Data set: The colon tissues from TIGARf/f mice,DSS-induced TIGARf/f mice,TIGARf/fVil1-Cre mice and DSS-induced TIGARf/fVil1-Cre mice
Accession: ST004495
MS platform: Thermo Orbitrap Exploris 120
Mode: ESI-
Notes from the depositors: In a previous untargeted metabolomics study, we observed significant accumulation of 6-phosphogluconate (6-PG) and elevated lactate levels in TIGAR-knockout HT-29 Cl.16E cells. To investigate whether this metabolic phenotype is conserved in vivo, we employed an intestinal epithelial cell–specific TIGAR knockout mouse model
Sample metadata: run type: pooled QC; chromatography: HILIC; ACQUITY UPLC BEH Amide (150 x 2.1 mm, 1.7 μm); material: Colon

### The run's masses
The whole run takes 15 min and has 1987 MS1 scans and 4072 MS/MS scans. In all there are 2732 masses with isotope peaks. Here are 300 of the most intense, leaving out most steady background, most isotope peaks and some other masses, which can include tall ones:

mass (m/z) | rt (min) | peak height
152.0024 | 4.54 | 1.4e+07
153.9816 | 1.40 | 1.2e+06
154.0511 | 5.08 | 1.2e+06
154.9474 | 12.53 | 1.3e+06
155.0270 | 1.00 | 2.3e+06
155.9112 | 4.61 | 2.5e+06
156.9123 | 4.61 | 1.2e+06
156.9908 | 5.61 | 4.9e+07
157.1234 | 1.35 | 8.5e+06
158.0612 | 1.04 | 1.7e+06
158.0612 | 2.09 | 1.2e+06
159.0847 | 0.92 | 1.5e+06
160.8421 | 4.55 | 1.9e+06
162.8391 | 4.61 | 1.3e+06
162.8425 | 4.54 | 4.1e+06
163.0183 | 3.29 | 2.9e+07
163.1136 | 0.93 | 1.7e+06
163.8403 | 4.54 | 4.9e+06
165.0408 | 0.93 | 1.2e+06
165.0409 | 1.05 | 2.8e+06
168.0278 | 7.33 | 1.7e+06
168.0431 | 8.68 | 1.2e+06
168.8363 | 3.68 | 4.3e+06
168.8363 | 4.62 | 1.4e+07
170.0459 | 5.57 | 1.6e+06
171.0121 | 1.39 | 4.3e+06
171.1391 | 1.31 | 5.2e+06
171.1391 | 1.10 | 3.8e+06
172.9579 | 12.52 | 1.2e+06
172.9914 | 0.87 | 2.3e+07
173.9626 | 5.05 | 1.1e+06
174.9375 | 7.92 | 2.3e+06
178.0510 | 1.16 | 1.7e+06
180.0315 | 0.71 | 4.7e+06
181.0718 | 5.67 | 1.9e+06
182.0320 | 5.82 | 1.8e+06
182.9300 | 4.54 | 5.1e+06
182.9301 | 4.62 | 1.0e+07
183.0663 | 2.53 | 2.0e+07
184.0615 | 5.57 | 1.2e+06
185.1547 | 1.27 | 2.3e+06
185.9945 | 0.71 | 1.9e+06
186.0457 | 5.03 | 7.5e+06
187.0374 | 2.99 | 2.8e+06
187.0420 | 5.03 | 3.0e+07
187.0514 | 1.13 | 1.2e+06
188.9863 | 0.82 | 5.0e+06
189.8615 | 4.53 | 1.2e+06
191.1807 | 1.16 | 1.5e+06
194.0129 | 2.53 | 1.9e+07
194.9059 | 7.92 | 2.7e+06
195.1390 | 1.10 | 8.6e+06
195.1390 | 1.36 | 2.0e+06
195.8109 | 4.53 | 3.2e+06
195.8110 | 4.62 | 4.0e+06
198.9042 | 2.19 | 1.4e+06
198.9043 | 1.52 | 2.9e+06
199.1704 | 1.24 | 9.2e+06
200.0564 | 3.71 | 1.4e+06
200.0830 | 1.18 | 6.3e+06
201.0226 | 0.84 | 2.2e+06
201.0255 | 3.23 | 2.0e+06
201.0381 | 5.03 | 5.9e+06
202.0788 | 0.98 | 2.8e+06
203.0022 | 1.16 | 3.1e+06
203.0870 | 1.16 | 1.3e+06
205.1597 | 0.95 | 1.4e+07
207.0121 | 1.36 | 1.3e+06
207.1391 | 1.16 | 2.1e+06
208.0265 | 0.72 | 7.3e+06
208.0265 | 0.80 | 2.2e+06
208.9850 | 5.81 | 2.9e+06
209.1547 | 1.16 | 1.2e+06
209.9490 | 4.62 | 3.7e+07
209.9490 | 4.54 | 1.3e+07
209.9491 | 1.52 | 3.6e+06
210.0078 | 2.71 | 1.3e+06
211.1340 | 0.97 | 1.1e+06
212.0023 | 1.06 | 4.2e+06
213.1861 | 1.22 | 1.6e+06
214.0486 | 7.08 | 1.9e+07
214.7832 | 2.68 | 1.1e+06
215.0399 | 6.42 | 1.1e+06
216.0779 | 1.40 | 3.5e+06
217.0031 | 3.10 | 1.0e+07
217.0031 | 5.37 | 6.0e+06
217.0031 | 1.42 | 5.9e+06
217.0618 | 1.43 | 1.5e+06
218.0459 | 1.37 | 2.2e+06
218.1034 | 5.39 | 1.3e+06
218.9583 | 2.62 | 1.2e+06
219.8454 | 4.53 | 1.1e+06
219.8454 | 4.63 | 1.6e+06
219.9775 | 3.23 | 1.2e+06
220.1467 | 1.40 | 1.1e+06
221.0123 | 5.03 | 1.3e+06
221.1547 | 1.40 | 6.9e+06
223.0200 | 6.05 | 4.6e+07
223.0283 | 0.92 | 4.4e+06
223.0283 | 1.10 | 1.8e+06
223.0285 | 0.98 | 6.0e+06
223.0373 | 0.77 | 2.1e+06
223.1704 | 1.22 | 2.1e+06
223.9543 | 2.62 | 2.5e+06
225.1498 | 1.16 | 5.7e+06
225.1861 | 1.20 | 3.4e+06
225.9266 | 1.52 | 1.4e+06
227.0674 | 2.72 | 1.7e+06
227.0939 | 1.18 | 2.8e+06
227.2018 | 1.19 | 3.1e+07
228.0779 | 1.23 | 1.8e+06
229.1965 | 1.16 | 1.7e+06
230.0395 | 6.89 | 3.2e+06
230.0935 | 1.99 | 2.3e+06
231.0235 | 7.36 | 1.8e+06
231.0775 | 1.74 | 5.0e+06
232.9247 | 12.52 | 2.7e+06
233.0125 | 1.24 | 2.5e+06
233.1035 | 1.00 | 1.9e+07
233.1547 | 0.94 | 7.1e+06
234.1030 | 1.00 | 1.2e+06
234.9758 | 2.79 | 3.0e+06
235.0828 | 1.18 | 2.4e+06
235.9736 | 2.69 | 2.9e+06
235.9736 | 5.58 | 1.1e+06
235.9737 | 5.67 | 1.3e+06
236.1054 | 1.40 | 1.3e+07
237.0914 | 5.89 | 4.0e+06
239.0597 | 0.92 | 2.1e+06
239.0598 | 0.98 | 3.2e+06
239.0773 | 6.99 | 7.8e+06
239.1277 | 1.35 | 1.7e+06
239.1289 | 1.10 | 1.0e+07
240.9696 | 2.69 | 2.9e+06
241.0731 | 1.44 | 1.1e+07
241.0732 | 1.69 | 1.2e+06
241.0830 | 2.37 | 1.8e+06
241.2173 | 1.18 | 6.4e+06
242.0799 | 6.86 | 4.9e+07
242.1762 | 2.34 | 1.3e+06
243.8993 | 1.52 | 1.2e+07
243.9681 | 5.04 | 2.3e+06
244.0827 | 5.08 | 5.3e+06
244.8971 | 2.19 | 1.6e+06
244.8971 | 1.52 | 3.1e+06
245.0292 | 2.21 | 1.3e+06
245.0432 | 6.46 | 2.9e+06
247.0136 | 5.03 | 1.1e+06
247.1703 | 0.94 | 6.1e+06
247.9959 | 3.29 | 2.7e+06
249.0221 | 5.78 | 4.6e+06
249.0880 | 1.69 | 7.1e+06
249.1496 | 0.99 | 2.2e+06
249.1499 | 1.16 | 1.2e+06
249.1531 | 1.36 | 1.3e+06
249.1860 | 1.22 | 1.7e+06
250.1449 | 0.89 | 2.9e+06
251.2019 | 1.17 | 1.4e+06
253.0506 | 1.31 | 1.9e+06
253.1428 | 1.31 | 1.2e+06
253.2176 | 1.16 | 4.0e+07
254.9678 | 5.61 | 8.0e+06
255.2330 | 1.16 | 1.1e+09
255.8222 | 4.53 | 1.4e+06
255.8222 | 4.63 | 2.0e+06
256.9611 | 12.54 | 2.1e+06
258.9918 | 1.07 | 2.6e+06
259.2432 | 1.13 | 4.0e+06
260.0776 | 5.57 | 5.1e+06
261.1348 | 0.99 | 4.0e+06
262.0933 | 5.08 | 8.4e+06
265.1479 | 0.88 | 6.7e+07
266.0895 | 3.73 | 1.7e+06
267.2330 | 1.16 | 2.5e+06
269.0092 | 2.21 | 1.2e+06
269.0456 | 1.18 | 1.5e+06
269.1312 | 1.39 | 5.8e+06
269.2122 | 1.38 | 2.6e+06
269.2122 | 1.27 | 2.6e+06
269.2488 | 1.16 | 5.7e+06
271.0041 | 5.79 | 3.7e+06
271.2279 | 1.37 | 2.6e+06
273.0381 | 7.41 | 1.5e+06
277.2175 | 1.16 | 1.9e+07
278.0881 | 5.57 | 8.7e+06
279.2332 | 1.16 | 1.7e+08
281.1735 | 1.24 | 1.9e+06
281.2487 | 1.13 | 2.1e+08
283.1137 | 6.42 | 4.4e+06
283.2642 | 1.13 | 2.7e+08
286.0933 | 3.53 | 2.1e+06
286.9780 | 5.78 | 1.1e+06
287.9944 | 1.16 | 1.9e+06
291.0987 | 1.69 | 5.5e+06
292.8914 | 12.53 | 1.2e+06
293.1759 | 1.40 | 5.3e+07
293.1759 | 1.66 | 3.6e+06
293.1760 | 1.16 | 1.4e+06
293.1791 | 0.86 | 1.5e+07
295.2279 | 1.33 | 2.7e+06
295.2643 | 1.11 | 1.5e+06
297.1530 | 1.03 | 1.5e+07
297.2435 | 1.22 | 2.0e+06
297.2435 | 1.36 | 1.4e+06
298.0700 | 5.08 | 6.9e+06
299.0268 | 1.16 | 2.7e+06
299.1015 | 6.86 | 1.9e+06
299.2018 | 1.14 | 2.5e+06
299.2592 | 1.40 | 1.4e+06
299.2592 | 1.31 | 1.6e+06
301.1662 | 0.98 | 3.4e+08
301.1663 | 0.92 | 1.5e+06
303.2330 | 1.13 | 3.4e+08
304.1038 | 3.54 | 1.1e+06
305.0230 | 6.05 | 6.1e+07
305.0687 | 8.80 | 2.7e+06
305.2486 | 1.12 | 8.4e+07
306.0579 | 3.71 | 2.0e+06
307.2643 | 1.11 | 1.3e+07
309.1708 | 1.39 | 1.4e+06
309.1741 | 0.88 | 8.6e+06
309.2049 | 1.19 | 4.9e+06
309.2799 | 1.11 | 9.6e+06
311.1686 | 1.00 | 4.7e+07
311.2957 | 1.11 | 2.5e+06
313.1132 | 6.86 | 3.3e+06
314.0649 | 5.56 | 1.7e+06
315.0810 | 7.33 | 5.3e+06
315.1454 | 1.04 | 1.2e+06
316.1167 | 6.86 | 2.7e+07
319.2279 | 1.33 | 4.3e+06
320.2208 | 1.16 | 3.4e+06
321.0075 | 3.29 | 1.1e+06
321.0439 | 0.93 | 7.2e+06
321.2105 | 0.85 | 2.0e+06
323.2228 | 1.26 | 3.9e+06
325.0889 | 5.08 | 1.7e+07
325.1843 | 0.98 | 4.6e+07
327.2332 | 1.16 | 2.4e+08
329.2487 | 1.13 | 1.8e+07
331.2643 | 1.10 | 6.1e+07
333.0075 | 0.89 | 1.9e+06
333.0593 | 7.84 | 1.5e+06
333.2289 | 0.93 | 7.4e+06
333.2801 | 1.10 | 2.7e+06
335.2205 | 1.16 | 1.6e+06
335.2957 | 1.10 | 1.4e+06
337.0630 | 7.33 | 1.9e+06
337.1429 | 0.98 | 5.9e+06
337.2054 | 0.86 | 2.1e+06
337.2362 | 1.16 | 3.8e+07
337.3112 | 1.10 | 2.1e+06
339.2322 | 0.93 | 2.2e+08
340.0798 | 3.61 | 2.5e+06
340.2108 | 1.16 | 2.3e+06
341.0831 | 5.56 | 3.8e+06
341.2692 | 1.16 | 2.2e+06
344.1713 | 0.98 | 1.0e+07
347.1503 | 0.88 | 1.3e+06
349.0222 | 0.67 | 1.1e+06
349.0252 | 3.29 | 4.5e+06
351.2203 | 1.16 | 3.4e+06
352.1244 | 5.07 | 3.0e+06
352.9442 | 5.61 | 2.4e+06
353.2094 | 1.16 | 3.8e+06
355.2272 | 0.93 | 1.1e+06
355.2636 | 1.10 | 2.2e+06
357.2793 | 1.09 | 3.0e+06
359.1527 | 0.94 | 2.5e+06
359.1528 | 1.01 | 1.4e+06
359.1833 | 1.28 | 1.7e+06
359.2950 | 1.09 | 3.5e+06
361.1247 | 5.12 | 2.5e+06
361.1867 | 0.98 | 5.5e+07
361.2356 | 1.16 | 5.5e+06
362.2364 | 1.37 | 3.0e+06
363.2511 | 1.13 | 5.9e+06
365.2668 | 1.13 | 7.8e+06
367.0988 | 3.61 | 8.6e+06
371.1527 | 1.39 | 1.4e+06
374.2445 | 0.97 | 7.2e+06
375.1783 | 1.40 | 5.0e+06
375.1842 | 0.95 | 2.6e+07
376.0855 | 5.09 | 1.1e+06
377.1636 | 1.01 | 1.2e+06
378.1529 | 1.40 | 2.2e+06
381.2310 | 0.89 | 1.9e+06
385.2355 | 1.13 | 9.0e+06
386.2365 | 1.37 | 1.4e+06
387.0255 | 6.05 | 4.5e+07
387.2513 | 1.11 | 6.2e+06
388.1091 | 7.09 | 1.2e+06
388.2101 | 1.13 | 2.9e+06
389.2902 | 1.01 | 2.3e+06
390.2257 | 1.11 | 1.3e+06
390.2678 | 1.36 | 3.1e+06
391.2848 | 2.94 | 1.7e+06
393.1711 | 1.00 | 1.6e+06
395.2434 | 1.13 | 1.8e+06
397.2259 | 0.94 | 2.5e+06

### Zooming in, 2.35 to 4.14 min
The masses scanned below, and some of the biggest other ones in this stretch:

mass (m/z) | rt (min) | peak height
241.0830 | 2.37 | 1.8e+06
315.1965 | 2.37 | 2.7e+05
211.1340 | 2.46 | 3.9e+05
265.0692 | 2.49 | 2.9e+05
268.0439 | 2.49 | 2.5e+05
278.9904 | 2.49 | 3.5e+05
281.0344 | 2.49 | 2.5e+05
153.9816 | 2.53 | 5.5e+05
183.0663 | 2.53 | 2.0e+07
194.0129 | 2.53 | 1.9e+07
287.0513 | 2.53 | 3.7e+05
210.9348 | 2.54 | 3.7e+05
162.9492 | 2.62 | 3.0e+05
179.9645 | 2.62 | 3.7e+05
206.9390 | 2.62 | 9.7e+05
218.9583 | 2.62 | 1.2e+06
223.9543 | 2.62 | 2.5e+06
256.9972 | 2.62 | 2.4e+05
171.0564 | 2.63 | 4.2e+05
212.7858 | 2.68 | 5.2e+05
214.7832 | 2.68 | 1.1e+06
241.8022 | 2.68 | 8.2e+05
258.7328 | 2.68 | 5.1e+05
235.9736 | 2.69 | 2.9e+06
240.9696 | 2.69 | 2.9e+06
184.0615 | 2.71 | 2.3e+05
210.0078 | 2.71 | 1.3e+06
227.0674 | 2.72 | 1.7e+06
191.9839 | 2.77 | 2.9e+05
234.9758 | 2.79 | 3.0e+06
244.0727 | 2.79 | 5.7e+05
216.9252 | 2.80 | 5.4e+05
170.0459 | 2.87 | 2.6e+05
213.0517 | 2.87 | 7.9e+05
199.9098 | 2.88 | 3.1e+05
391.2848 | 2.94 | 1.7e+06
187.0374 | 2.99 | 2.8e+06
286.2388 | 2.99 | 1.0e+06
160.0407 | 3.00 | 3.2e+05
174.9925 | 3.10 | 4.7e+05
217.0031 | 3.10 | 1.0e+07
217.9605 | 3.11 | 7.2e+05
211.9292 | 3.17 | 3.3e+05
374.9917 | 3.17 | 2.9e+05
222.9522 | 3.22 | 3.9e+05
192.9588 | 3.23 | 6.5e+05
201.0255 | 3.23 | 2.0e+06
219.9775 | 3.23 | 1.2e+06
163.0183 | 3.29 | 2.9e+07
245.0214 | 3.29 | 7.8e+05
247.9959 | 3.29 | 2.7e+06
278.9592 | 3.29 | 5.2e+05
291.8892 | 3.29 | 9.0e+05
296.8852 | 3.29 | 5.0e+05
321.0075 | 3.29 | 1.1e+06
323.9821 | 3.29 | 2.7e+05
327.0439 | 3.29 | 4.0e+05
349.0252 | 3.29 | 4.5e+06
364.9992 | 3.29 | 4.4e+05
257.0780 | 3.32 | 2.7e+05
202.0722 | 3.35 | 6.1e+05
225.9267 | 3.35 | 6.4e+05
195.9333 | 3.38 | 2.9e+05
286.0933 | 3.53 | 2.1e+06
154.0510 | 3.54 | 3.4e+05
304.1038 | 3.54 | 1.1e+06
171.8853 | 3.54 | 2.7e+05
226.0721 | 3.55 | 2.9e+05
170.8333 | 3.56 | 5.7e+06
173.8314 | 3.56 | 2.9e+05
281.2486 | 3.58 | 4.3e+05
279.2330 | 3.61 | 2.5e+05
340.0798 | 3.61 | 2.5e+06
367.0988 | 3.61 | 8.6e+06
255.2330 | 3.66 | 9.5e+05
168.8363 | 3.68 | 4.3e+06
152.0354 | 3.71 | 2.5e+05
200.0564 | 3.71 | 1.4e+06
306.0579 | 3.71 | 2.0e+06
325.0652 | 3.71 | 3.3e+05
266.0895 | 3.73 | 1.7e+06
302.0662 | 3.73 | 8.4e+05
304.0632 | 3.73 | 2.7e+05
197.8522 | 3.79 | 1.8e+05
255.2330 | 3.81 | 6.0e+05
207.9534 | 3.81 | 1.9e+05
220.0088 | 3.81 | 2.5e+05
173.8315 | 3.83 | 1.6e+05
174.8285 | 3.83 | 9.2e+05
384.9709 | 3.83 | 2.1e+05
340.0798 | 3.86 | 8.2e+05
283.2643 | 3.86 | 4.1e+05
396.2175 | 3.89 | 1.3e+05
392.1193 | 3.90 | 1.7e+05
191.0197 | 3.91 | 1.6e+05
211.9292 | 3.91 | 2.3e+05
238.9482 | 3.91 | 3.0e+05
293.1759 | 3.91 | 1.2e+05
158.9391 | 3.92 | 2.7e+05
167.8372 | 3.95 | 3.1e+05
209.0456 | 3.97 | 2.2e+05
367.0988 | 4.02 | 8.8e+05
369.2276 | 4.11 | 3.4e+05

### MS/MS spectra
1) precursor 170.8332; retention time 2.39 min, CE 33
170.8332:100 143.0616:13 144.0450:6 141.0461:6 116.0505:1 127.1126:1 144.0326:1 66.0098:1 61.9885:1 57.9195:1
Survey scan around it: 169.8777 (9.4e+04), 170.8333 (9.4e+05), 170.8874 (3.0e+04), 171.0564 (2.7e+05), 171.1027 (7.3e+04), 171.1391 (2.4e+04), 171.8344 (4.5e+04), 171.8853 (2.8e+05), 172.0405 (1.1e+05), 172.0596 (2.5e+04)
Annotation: No confident formula. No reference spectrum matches.

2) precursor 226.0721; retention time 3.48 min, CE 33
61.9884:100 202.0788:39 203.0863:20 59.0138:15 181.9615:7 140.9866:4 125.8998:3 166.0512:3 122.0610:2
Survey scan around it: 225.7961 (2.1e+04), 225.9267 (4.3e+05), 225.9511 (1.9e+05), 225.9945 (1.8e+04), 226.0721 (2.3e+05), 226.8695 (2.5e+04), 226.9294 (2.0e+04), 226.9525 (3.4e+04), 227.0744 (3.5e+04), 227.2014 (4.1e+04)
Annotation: Ion formula probably C10H12NO5-. Confidence 0.58. The spectrum may be mixed.

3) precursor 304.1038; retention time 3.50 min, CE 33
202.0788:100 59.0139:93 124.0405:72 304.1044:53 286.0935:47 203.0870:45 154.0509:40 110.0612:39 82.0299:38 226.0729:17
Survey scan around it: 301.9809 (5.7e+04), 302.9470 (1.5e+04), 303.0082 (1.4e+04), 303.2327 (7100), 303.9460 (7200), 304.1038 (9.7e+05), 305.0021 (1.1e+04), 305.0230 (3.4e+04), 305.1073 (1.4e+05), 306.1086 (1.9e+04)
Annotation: Losses from the precursor: H2O to 286.0935, C6H12O6 to 124.0405. Ion formula C12H18NO8-; adduct and structure open. Another ion of the same compound would help confirm this. Confidence 0.93.

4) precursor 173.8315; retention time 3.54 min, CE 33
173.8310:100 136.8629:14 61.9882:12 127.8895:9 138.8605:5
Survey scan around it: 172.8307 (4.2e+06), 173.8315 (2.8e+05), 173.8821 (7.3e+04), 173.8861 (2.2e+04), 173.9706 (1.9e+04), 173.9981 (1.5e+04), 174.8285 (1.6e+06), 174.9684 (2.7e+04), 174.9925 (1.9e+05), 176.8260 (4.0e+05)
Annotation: Likely inorganic or metal-containing ion. Confidence 0.80.

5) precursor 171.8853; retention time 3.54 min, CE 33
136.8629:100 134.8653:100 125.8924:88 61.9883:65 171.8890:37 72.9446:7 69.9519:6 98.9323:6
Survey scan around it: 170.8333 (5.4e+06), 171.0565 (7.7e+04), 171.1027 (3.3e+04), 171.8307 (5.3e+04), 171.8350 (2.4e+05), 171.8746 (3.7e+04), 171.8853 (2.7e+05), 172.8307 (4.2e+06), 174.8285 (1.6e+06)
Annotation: Likely inorganic or metal-containing ion. Confidence 0.80. The spectrum may be mixed.

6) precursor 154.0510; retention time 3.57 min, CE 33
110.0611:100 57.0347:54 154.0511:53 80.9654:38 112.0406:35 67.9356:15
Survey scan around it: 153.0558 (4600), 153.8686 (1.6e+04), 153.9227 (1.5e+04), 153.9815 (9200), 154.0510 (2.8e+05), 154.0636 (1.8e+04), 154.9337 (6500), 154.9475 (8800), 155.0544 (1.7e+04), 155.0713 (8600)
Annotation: Elutes with scan 3, whose fragments include this mass, so it may be a piece broken off in the ion source. Without that clue: C7H8NO3-; most likely C7H9NO3 as [M-H]-. No structure assigned. Confidence 0.97.

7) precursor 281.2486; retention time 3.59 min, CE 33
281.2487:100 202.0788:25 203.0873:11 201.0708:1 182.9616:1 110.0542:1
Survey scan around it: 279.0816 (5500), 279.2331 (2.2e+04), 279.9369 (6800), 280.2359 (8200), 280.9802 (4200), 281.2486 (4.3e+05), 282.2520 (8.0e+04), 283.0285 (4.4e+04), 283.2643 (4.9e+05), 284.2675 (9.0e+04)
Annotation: Ion formula C18H33O2-; adduct and structure open.

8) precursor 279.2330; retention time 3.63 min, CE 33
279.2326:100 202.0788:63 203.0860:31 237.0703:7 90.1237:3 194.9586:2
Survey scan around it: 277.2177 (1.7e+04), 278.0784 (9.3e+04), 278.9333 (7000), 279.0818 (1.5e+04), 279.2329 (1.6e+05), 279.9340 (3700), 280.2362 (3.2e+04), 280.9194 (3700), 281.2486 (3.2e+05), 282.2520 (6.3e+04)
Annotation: Ion formula probably C18H31O2-.

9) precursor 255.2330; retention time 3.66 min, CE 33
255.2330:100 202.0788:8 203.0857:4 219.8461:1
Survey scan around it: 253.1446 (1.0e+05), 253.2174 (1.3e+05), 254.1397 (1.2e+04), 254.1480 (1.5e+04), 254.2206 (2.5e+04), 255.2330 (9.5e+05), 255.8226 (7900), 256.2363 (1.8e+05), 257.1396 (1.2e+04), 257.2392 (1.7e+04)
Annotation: C16H31O2-; most likely C16H32O2 as [M-H]-. No structure assigned.

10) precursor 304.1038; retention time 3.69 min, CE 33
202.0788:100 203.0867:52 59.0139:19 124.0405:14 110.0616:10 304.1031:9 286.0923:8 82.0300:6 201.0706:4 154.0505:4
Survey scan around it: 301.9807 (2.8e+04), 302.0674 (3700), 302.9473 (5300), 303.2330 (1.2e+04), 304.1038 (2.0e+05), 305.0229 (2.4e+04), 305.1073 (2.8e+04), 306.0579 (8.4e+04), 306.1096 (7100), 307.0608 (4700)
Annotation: Losses from the precursor: C6H12O6 to 124.0405. Ion formula C12H18NO8-; adduct and structure open. Another ion of the same compound would help confirm this. Much of the strong signal is not assigned to this ion.

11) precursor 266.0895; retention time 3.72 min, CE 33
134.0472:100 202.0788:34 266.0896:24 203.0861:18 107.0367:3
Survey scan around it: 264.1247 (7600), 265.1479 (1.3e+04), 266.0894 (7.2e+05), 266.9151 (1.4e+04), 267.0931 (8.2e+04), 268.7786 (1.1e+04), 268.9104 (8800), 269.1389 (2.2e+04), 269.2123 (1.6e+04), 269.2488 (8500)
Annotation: Losses from the precursor: C5H8O4 to 134.0472. Tentatively Adenosine, Nc1ncnc2c1ncn2C1OC(CO)C(O)C1O (C10H13N5O4, [M-H]-). Confidence 0.52.
Possible structures for C10H13N5O4 [M-H]- (probability):
  Adenosine, Nc1ncnc2c1ncn2C1OC(CO)C(O)C1O (0.52)
  not listed (0.48)

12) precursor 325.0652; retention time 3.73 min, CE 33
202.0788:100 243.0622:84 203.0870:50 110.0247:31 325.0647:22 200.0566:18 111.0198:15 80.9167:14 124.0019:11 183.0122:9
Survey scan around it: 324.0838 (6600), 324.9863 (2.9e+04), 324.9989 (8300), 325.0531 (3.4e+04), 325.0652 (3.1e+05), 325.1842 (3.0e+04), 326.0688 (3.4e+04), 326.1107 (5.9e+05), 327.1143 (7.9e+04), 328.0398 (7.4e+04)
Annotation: Low-mass fragments fit 111.0198 C4H3N2O2-, 110.0247 C5H4NO2-. No confident formula. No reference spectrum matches.

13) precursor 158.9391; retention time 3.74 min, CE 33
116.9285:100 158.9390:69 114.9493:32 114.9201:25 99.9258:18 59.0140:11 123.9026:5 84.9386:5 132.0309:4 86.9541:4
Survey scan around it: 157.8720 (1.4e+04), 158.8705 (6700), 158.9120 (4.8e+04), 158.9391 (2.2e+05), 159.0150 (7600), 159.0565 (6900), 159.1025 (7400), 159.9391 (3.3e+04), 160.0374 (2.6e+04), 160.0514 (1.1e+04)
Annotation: Likely inorganic or metal-containing ion. Confidence 0.80.

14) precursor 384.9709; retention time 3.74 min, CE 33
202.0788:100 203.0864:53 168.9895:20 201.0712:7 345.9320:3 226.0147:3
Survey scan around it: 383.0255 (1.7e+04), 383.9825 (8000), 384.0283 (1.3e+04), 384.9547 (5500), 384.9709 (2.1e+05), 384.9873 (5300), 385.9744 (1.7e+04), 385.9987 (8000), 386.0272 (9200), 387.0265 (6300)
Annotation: Candidate ion formulas, none certain: C16H11Cl2O5S-, score 0.18. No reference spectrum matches.

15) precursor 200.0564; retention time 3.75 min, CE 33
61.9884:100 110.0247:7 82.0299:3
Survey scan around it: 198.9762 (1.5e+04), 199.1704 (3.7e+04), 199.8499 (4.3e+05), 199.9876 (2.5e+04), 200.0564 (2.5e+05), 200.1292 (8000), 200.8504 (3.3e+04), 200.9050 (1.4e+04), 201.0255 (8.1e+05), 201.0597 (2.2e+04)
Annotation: Ion formula C8H10NO5-; adduct and structure open. Confidence 0.95.

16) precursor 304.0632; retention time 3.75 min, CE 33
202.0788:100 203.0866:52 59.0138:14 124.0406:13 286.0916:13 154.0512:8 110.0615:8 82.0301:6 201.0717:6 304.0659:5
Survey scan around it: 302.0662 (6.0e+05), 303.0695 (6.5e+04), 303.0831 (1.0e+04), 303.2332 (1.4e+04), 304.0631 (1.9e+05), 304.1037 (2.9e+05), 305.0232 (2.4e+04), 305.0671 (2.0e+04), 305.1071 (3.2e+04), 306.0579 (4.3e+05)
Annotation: Low-mass fragments fit 154.0512 C7H8NO3-, 124.0406 C6H6NO2-, 110.0615 C6H8NO-, 82.0301 C4H4NO-, 59.0138 C2H3O2-. No confident formula. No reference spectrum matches. The spectrum may be mixed.

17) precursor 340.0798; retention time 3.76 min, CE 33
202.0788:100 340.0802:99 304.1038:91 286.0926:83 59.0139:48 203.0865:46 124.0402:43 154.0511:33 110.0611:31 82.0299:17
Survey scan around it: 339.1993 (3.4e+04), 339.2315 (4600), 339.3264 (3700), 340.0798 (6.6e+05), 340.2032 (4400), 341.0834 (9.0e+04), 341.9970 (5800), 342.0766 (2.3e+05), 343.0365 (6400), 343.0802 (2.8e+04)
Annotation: Losses from the precursor: HCl to 304.1038. Low-mass fragments fit 154.0511 C7H8NO3-, 124.0402 C6H6NO2-, 110.0611 C6H8NO-, 82.0299 C4H4NO-, 59.0139 C2H3O2-. No confident formula. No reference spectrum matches.

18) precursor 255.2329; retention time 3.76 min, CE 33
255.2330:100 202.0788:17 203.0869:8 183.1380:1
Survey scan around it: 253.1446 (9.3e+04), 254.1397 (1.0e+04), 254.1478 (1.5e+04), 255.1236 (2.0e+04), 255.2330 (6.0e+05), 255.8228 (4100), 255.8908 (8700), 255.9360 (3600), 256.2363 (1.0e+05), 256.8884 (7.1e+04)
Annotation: C16H31O2-; most likely C16H32O2 as [M-H]-. No structure assigned.

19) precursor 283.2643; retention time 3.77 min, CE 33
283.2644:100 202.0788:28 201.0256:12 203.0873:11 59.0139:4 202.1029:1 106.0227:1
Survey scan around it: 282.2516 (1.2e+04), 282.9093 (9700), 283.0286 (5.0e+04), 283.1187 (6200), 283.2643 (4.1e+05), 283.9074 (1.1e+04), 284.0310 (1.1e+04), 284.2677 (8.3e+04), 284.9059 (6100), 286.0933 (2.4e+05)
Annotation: C18H35O2-; most likely C18H36O2 as [M-H]-. No structure assigned.

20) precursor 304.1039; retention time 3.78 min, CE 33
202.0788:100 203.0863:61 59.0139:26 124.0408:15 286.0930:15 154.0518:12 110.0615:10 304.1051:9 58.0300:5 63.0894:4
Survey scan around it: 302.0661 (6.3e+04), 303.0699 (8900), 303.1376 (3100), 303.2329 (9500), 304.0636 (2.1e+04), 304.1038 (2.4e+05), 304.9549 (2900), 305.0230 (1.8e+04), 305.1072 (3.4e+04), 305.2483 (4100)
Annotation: Losses from the precursor: H2O to 286.0930, C6H12O6 to 124.0408. Ion formula C12H18NO8-; adduct and structure open. Another ion of the same compound would help confirm this. Much of the strong signal is not assigned to this ion.

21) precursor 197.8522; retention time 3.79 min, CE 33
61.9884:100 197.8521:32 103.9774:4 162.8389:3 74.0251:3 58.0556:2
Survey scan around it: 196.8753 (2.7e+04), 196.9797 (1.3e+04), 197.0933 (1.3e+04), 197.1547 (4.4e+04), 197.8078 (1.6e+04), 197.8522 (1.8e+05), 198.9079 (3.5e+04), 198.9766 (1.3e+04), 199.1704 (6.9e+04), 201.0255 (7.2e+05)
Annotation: Likely inorganic or metal-containing ion. Confidence 0.80.

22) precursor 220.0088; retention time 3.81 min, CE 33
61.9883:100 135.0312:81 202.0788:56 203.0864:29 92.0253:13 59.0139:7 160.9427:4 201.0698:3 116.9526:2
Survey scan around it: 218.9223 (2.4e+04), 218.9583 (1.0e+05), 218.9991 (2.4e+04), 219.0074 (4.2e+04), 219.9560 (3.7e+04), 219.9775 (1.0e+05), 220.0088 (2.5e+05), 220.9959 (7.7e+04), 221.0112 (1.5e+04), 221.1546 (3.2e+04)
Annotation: Low-mass fragments fit 59.0139 C2H3O2-. No confident formula. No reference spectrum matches.

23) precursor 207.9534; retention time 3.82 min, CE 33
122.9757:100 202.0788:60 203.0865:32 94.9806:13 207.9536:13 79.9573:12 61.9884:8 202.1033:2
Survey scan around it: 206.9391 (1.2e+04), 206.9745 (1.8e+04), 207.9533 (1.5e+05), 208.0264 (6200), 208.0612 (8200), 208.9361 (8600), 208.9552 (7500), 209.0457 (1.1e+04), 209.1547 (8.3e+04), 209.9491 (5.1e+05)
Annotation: Likely inorganic or metal-containing ion. Confidence 0.80.

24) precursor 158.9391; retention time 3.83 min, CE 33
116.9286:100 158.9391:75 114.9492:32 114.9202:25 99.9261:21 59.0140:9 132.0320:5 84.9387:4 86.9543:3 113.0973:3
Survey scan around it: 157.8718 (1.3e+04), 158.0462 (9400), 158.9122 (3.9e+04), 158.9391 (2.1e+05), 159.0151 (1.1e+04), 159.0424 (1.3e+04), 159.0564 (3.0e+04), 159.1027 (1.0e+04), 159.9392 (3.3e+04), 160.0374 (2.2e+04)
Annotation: Likely inorganic or metal-containing ion. Confidence 0.80.

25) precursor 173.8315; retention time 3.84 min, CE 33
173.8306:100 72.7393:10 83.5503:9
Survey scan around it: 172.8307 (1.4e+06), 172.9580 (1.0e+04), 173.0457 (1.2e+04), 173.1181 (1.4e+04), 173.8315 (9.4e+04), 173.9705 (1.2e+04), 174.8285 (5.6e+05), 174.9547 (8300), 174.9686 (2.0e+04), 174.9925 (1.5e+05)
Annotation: Likely inorganic or metal-containing ion. A better scan would help confirm this. Confidence 0.78.

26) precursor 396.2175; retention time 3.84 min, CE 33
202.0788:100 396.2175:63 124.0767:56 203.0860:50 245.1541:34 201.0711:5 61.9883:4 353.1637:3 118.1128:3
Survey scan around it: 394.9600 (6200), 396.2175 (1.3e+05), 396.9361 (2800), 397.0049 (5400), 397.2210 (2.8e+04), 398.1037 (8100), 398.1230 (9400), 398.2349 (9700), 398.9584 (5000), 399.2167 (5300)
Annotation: Low-mass fragments fit 124.0767 C7H10NO-. Candidate ion formulas, none certain: C24H30NO4-, score 0.86. If right, neutral C24H31NO4, [M-H]-. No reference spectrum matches.

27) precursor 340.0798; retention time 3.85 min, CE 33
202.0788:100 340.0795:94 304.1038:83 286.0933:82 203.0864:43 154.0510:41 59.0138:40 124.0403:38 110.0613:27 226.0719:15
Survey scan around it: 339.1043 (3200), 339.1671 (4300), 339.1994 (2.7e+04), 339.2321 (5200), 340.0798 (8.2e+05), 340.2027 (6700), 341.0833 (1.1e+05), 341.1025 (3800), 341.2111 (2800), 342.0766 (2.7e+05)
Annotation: Losses from the precursor: HCl to 304.1038. Low-mass fragments fit 154.0510 C7H8NO3-, 124.0403 C6H6NO2-, 110.0613 C6H8NO-, 59.0138 C2H3O2-. No confident formula. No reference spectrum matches.

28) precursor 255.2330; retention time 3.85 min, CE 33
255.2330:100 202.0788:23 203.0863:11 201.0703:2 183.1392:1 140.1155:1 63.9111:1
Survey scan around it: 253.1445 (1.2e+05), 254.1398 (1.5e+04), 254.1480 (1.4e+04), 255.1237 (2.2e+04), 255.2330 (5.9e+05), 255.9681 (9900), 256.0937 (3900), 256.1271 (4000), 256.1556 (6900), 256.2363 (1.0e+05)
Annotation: C16H31O2-; most likely C16H32O2 as [M-H]-. No structure assigned.

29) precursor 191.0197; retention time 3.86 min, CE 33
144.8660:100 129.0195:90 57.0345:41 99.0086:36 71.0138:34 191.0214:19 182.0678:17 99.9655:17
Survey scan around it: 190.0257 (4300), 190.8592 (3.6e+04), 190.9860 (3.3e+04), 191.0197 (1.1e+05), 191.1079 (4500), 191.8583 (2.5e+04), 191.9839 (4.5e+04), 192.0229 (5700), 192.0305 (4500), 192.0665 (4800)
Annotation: C6H7O7-; most likely C6H8O7 as [M-H]-. No structure assigned. Confidence 0.97.
Possible structures for C6H8O7 [M-H]- (probability):
  Citric acid, O=C(O)CC(O)(CC(=O)O)C(=O)O (0.22)
  Isocitric acid, O=C(O)CC(C(=O)O)C(O)C(=O)O (0.11)
  Glucaro-1,4-lactone, O=C1OC(C(O)C(=O)O)C(O)C1O (0.08)
  not listed (0.59)

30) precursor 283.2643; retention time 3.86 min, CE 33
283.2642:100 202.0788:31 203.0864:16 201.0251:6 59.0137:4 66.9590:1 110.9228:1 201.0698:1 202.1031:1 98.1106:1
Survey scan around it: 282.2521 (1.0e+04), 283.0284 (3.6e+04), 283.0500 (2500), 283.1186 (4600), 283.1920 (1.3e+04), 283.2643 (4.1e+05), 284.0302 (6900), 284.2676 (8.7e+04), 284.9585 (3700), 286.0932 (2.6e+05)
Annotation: C18H35O2-; most likely C18H36O2 as [M-H]-. No structure assigned.

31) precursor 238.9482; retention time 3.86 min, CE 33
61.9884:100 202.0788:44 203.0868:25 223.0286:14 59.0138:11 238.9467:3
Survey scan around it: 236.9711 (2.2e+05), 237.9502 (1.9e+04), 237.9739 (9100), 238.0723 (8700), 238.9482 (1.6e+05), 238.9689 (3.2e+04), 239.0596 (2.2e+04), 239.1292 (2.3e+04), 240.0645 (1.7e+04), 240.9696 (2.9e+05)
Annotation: Likely salt cluster ion: C2H5N2O7PK-. Confidence 0.95.

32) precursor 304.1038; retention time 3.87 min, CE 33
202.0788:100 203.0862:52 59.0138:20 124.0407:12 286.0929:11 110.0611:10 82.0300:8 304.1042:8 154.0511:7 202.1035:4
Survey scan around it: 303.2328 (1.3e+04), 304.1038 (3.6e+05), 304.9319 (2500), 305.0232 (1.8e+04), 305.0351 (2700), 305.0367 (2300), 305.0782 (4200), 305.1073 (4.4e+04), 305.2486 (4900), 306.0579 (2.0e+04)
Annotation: Losses from the precursor: H2O to 286.0929, C6H12O6 to 124.0407. Ion formula C12H18NO8-; adduct and structure open. Another ion of the same compound would help confirm this. Much of the strong signal is not assigned to this ion.

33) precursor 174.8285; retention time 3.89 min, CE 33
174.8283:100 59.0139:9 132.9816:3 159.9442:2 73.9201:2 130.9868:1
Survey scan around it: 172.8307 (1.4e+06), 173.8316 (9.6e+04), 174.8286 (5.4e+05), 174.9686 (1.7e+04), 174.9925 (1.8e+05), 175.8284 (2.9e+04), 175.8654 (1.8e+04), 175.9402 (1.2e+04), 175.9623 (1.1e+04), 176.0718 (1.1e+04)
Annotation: Likely inorganic or metal-containing ion. Confidence 0.65.

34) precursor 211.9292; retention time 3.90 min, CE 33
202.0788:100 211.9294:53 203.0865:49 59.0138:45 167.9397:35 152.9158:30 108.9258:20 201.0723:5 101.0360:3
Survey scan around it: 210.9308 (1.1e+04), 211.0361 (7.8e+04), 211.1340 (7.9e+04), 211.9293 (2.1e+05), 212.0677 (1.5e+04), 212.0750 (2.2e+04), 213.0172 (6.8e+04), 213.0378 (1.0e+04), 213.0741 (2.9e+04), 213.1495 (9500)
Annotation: Losses from the precursor: CO2 to 167.9397. No confident formula. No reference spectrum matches.

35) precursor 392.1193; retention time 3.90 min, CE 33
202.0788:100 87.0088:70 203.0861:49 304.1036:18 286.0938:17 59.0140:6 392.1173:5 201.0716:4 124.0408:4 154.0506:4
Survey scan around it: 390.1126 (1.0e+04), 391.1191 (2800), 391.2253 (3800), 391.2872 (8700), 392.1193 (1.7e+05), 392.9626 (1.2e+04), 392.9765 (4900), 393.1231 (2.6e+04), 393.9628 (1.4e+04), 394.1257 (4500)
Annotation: Low-mass fragments fit 87.0088 C3H3O3-, 59.0140 C2H3O2-. Candidate ion formulas, none certain: C16H21ClF2N3O4-, score 0.51. If right, neutral C16H22ClF2N3O4, [M-H]-. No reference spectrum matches.

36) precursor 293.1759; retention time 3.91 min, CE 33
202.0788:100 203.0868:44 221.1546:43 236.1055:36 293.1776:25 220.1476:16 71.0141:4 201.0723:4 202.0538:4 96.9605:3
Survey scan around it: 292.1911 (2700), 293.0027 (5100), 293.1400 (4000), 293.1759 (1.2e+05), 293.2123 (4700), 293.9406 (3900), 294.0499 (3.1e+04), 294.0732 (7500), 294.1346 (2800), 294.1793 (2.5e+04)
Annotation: Ion formula probably C17H25O4-. Much of the strong signal is not assigned to this ion.

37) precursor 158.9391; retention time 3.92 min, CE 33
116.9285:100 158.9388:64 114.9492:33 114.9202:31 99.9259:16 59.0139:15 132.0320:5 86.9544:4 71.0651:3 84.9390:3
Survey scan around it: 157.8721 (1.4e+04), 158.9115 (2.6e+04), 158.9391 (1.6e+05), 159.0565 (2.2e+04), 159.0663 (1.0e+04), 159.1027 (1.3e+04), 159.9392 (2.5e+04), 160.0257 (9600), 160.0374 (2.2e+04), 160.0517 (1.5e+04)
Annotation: Likely inorganic or metal-containing ion. Confidence 0.80.

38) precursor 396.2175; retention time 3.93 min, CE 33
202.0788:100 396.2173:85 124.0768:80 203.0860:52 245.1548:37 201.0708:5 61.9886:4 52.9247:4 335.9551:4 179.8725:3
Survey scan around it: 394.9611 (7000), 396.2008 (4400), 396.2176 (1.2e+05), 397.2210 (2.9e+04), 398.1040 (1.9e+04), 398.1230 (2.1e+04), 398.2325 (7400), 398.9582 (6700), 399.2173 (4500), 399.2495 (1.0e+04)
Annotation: Low-mass fragments fit 124.0768 C7H10NO-. Candidate ion formulas, none certain: C24H30NO4-, score 0.87. If right, neutral C24H31NO4, [M-H]-. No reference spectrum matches.

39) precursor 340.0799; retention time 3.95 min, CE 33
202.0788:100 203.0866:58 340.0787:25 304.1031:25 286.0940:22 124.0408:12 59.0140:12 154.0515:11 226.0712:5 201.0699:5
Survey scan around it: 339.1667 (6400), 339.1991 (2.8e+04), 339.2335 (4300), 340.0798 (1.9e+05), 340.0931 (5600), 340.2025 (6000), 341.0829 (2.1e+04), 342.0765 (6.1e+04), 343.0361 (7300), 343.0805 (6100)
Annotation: Losses from the precursor: HCl to 304.1031. Low-mass fragments fit 124.0408 C6H6NO2-, 59.0140 C2H3O2-. No confident formula. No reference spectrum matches.

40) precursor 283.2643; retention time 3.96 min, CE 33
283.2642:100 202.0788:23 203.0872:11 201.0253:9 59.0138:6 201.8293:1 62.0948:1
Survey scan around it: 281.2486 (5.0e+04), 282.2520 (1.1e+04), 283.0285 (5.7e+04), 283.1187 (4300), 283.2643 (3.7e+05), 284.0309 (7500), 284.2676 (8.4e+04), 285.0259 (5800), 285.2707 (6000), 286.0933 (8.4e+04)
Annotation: C18H35O2-; most likely C18H36O2 as [M-H]-. No structure assigned.

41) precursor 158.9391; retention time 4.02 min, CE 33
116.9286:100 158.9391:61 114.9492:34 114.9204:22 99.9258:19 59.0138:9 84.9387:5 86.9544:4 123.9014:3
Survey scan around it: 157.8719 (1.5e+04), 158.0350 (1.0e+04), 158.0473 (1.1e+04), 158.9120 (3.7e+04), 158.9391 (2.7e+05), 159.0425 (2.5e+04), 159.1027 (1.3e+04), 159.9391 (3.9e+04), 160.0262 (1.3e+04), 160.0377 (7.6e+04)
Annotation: Likely inorganic or metal-containing ion. Confidence 0.80.

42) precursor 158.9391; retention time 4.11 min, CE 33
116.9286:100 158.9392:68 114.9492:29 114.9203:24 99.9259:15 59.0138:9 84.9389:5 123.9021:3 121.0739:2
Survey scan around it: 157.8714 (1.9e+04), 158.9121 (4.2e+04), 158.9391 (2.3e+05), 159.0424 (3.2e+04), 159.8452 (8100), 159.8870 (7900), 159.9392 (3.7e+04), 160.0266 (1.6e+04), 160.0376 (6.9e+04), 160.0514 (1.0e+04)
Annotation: Likely inorganic or metal-containing ion. Confidence 0.80.

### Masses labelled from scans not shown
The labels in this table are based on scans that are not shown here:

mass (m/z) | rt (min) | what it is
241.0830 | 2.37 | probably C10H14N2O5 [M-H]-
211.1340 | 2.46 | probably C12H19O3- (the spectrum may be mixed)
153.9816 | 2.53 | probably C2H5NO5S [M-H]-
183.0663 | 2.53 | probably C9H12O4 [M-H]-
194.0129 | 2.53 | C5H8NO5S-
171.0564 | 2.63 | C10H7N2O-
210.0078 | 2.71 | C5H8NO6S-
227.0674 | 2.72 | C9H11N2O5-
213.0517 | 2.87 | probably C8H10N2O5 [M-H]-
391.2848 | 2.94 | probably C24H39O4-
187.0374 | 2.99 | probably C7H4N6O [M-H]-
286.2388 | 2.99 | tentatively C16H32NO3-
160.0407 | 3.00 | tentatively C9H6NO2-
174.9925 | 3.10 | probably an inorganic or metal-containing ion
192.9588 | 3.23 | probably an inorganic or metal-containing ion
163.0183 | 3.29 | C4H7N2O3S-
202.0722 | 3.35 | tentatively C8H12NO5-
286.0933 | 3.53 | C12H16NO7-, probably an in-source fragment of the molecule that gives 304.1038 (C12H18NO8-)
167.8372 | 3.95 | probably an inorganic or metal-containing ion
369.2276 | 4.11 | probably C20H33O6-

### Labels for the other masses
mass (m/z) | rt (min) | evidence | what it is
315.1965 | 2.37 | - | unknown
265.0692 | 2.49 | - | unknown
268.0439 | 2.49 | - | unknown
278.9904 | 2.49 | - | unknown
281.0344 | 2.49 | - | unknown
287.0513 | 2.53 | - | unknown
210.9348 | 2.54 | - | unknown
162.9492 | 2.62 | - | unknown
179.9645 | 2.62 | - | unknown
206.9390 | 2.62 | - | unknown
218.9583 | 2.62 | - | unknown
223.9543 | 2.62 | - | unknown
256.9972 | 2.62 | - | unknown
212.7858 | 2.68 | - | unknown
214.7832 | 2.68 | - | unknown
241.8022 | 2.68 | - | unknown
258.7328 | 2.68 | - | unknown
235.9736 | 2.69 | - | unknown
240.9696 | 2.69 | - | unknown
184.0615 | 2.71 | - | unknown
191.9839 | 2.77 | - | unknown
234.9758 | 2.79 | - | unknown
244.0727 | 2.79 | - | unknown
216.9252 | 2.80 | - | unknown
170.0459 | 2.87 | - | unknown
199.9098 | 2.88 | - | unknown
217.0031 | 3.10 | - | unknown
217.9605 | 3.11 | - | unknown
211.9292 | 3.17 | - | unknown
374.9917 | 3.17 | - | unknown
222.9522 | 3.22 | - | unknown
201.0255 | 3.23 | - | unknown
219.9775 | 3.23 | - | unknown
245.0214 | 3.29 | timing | probably [M-H+CH3COONa]- of the molecule that gives 163.0183 (C4H8N2O3S)
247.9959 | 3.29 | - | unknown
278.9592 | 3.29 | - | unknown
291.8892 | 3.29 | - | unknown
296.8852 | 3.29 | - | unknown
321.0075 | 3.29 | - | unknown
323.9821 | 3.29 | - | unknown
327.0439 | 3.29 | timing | probably [2M-H]- of the molecule that gives 163.0183 (C4H8N2O3S)
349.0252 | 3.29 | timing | probably [2M+Na-2H]- of the molecule that gives 163.0183 (C4H8N2O3S)
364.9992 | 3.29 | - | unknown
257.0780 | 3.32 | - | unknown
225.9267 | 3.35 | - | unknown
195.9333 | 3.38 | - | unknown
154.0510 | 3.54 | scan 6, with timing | C7H8NO3-, probably an in-source fragment of the molecule that gives 304.1038 (C12H18NO8-)
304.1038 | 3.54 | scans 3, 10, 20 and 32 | probably C12H18NO8-
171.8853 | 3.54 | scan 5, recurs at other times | probably an inorganic or metal-containing ion (perhaps background, or a peak's tail)
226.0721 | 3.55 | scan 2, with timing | C10H12NO5-, probably an in-source fragment of the molecule that gives 304.1038 (C12H18NO8-)
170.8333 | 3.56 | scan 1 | unknown
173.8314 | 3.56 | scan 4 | probably an inorganic or metal-containing ion
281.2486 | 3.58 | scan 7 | probably C18H33O2-
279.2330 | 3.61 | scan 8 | tentatively C18H31O2-
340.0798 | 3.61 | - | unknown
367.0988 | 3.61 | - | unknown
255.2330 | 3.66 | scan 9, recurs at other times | probably C16H32O2 [M-H]- (perhaps background, or a peak's tail)
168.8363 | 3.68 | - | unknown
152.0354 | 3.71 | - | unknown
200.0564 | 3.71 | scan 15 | C8H10NO5-
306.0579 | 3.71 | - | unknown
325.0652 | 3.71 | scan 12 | unknown
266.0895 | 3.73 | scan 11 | tentatively Adenosine, C10H13N5O4 [M-H]-
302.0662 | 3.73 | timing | probably [M+Cl]- of the molecule that gives 266.0895 (tentatively Adenosine)
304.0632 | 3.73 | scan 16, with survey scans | probably an isotope peak of 302.0662
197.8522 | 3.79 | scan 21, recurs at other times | probably an inorganic or metal-containing ion (perhaps background, or a peak's tail)
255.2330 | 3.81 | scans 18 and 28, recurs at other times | probably C16H32O2 [M-H]- (perhaps background, or a peak's tail)
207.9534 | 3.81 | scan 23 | probably an inorganic or metal-containing ion
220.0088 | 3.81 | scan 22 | unknown
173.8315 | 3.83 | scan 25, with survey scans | probably an isotope peak of 172.8307
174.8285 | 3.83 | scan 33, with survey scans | probably an isotope peak of 172.8307
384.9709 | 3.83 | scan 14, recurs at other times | unknown (perhaps background, or a peak's tail)
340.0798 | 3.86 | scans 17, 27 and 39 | unknown
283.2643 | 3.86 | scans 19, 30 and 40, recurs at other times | probably C18H36O2 [M-H]- (perhaps background, or a peak's tail)
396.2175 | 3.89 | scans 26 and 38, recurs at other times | unknown (perhaps background, or a peak's tail)
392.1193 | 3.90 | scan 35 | unknown
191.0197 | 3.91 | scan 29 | probably C6H8O7 [M-H]-
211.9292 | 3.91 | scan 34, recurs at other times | unknown (perhaps background, or a peak's tail)
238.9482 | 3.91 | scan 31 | probably a salt cluster ion
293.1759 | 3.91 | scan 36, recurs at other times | tentatively C17H25O4- (the spectrum may be mixed) (perhaps background, or a peak's tail)
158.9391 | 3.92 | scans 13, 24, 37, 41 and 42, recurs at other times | probably an inorganic or metal-containing ion (perhaps background, or a peak's tail)
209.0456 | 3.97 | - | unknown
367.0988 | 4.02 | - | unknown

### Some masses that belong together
- At 3.29 min, 4 masses probably come from one molecule, C4H8N2O3S: 163.0183 [M-H]-, 245.0214 [M-H+CH3COONa]-, 327.0439 [2M-H]- and 349.0252 [2M+Na-2H]-.
- At 3.73 min, 2 masses probably come from one molecule, tentatively Adenosine (C10H13N5O4): 266.0895 [M-H]- and 302.0662 [M+Cl]-.